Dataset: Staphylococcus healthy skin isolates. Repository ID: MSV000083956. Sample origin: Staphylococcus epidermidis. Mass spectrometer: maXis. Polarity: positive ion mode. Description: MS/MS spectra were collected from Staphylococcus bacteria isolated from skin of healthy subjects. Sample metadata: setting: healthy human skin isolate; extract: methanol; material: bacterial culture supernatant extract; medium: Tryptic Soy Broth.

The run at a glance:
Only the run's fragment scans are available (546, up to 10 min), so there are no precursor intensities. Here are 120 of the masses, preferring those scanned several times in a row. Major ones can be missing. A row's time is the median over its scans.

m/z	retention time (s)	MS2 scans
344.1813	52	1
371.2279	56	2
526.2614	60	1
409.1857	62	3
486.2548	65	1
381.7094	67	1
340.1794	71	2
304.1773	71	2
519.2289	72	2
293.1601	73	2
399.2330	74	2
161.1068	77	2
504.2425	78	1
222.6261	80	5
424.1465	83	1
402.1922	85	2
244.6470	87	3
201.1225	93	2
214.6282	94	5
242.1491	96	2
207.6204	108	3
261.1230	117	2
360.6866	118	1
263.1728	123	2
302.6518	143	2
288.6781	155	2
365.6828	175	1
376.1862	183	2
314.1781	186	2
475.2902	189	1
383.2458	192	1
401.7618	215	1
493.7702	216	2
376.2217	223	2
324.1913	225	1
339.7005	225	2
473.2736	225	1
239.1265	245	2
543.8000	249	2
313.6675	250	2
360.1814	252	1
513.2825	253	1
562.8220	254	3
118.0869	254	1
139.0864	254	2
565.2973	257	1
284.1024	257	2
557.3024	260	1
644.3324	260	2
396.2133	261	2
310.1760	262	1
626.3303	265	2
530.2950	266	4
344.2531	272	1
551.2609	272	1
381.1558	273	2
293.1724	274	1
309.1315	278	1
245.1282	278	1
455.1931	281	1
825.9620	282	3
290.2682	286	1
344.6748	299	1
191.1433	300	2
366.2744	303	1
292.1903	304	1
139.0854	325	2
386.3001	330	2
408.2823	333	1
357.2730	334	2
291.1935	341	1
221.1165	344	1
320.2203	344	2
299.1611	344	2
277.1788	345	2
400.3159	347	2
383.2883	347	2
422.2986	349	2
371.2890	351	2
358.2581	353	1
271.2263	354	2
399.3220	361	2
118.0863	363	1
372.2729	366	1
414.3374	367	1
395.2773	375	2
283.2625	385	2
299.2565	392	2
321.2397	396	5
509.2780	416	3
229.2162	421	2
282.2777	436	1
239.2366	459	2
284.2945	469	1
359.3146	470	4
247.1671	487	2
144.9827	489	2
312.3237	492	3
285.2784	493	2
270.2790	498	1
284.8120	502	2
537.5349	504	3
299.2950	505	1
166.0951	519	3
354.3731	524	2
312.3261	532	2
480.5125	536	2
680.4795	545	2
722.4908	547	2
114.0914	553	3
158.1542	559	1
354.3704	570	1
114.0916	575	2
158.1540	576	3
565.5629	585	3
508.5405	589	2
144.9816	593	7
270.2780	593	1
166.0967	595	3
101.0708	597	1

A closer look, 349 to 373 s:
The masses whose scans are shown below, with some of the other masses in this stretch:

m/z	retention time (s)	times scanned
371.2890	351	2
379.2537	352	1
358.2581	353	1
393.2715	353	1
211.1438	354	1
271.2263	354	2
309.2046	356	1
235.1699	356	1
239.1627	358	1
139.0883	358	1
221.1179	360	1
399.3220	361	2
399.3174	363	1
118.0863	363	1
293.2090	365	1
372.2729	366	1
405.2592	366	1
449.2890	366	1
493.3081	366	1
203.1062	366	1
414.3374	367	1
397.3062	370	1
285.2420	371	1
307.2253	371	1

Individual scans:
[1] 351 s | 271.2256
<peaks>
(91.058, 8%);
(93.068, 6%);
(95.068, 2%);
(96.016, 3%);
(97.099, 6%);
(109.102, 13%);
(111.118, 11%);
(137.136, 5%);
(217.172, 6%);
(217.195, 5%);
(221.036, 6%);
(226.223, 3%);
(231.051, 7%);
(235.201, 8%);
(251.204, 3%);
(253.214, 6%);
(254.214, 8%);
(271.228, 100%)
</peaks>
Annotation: Tentative composition C16H31O3+.

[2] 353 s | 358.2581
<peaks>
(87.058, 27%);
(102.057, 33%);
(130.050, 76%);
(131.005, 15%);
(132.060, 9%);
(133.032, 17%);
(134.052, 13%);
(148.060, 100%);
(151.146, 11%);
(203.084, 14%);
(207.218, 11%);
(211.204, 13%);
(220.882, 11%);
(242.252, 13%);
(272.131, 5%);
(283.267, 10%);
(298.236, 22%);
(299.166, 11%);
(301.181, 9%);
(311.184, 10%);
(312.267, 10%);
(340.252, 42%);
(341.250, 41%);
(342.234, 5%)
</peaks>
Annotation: [M+H]+ of C19H35NO5; a weak lead is 2-(tetradecanoylamino)pentanedioic acid, CCCCCCCCCCCCCC(=O)NC(CCC(=O)O)C(=O)O or something close to it.

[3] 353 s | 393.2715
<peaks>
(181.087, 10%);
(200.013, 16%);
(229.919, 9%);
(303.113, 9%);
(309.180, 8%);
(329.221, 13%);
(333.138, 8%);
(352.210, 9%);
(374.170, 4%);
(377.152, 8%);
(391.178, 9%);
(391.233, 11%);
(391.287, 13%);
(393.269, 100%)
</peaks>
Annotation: The ion is C20H38N2NaO4+. This ion alone may not settle the call.

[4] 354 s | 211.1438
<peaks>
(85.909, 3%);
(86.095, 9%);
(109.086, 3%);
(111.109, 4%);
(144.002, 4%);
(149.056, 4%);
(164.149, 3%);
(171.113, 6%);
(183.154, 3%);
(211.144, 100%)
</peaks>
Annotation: Likely formula C11H18N2O2 ([M+H]+, ion C11H19N2O2+).

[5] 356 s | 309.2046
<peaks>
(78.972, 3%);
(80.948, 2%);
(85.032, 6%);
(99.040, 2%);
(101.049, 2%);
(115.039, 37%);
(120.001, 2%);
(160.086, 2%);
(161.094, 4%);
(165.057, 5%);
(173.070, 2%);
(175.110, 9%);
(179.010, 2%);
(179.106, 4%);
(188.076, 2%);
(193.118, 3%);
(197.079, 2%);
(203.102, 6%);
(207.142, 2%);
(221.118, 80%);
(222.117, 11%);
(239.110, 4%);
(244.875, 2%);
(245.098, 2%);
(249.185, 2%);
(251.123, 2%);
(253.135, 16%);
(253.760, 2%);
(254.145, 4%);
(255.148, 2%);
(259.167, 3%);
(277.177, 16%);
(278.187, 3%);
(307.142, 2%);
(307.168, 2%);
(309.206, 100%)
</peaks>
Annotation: Tentative composition C18H29O4+. This scan alone may not settle the call. Confidence 0.77.
Peaks: 309.206: precursor | 277.177: C17H25O3+ (CH4O lost) | 259.167: C17H23O2+ | 221.118: C13H17O3+ (C5H12O lost) | 179.106: C11H15O2+ | 175.110: C12H15O+ | 161.094: C11H13O+ | 115.039: C5H7O3+

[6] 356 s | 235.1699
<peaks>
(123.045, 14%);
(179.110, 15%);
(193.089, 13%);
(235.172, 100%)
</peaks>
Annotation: The ion is C15H23O2+. This scan alone may not settle the call.

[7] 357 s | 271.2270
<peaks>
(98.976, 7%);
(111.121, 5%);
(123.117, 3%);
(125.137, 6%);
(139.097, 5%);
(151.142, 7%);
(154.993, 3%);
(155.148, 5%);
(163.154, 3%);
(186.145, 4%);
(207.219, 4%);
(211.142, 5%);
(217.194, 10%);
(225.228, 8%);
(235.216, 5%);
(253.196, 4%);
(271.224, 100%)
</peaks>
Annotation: Tentative composition C16H31O3+. This scan alone may not settle the call.

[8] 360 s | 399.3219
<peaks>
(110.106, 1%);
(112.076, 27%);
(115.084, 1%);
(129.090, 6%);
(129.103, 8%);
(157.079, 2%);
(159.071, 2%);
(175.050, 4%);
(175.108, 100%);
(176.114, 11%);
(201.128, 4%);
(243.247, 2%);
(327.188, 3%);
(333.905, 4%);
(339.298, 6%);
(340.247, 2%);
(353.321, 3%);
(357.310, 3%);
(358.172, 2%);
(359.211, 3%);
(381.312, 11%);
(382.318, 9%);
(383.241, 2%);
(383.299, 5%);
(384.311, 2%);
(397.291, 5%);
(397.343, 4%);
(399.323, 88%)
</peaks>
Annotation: Likely formula C22H42N2O4 ([M+H]+, ion C22H43N2O4+). Confidence 0.96. Likely class: Carboxylic acids and derivatives.
Peaks: 399.323: precursor | 381.312: C22H41N2O3+ (H2O lost) | 339.298: C20H39N2O2+ (C2H4O2 lost) | 175.108: C7H15N2O3+ | 129.103: C6H13N2O+ | 129.090: C7H13O2+ | 112.076: C6H10NO+
Chance of each structure for C22H42N2O4 [M+H]+: CCCCCCCCCCCCCCC(=O)NC(CCCNC(C)=O)C(=O)O (in silico): 0.15 | CCCCCCCCCCCCCCC(=O)NCCCC(NC(C)=O)C(=O)O (in silico): 0.05 | none of these: 0.80

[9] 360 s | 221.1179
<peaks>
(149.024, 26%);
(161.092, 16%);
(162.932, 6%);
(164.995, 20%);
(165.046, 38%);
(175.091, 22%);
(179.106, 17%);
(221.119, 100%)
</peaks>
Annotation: Tentative composition C13H17O3+. This scan alone may not settle the call.

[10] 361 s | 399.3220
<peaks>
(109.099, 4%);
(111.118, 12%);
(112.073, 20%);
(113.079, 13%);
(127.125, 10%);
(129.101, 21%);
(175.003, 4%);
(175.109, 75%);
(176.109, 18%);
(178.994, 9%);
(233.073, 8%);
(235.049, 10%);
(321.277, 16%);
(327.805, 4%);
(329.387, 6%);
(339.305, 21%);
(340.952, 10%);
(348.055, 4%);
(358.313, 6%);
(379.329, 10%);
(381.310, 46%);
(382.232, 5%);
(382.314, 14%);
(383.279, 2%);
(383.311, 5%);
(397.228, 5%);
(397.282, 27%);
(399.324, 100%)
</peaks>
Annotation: Likely formula C22H42N2O4 ([M+H]+, ion C22H43N2O4+). This scan alone may not settle the call. Confidence 0.92.
Peaks: 399.324: precursor | 381.310: C22H41N2O3+ (H2O lost) | 176.109: C11H14NO+ | 129.101: C6H13N2O+ | 111.118: C8H15+
Chance of each structure for C22H42N2O4 [M+H]+: CCCCCCCCCCCCCCC(=O)NC(CCCNC(C)=O)C(=O)O (in silico): 0.14 | CCCCCCCCCCCCCCC(=O)NCCCC(NC(C)=O)C(=O)O (in silico): 0.05 | none of these: 0.81

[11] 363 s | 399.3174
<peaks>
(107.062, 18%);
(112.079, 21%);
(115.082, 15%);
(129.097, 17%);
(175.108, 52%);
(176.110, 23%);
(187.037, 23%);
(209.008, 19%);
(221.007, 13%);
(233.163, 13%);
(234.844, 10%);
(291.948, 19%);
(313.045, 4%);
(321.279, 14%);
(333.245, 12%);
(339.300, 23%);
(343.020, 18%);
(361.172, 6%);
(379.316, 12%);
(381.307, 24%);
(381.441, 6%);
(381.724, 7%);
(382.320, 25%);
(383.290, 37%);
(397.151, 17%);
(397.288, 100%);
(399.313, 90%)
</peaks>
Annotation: Losses from the precursor: H2O to 381.307, C2H4O2 to 339.300. Formula: undetermined. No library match.

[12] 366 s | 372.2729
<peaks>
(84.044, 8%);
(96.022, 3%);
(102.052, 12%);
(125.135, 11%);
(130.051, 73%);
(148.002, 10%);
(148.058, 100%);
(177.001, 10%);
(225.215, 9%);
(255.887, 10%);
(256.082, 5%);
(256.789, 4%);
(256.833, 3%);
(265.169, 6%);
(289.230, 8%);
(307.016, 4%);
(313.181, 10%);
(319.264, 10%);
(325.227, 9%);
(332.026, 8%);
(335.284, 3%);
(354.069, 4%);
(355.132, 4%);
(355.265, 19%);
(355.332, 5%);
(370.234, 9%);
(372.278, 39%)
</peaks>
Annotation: Likely formula C20H37NO5 ([M+H]+, ion C20H38NO5+). Much of the strong signal is not assigned to this ion.

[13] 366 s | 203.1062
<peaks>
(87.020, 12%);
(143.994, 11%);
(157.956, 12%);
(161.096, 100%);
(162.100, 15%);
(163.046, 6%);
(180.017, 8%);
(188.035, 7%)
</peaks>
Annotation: [M+H]+ of C13H14O2; best candidate, uncertain: CC(=O)c1ccc2c(c1)C=CC(C)(C)O2. Confidence 0.52.
Peaks: 161.096: C11H13O+ (C2H2O lost)
Chance of each structure for C13H14O2 [M+H]+: CC(=O)c1ccc2c(c1)C=CC(C)(C)O2: 0.52 | octadecanoyl-[ACP], C=C(C)C1Cc2cc(C(C)=O)ccc2O1: 0.08 | (2,6-dimethyl-4-prop-2-ynylphenyl) acetate, C#CCc1cc(C)c(OC(C)=O)c(C)c1: 0.04 | none of these: 0.36

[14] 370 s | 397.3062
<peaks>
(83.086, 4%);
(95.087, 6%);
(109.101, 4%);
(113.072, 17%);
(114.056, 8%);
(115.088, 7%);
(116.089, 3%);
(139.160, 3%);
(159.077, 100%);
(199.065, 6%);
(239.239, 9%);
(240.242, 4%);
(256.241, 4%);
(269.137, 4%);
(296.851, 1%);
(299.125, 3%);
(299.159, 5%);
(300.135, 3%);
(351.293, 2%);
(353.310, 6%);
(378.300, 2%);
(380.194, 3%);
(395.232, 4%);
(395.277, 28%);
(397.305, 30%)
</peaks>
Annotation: Tentative composition C22H41N2O4+. Confidence 0.61.
Peaks: 397.305: precursor | 239.239: C16H31O+ | 159.077: C6H11N2O3+ | 115.088: C5H11N2O+ | 114.056: C5H8NO2+ | 113.072: C5H9N2O+ | 95.087: C7H11+
Chance of each structure for C22H40N2O4 [M+H]+: N-(6-nitroso-2,6-dioxohexan-3-yl)hexadecanamide, CCCCCCCCCCCCCCCC(=O)NC(CCC(=O)N=O)C(C)=O: 0.11 | none of these: 0.89

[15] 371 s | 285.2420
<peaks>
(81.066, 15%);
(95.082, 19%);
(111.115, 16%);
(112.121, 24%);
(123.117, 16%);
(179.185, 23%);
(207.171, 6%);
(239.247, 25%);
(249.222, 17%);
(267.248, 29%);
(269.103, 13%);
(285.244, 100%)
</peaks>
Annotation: Tentative composition C17H33O3+. This scan alone may not settle the call.

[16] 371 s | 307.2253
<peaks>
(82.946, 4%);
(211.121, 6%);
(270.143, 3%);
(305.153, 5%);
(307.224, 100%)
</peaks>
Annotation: Tentative composition C17H32NaO3+. This ion alone may not settle the call.

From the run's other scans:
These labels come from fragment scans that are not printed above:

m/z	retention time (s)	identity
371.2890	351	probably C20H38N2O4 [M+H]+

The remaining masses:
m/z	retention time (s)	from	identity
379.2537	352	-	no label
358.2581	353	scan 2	tentatively 2-(tetradecanoylamino)pentanedioic acid or an isomer, C19H35NO5 [M+H]+
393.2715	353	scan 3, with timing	probably [M+Na]+ of the molecule that gives 371.2890 (C20H38N2O4)
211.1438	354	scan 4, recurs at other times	probably C11H18N2O2 [M+H]+ (perhaps background, or a peak's tail)
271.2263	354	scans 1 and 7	tentatively C16H31O3+
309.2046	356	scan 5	tentatively C18H29O4+
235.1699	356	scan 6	probably C15H23O2+
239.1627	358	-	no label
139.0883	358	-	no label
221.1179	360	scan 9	tentatively C13H17O3+
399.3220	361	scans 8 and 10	probably C22H42N2O4 [M+H]+
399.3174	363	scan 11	no label
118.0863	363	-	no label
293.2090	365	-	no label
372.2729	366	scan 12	probably C20H37NO5 [M+H]+ (the spectrum may be mixed)
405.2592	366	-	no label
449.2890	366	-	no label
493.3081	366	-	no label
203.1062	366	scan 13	tentatively CC(=O)c1ccc2c(c1)C=CC(C)(C)O2, C13H14O2 [M+H]+
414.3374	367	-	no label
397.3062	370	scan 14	tentatively C22H41N2O4+
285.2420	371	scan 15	tentatively C17H33O3+
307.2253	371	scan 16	tentatively C17H32NaO3+

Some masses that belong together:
- At 351 s, 2 masses probably come from one molecule, C20H38N2O4: 371.2890 [M+H]+ and 393.2715 [M+Na]+.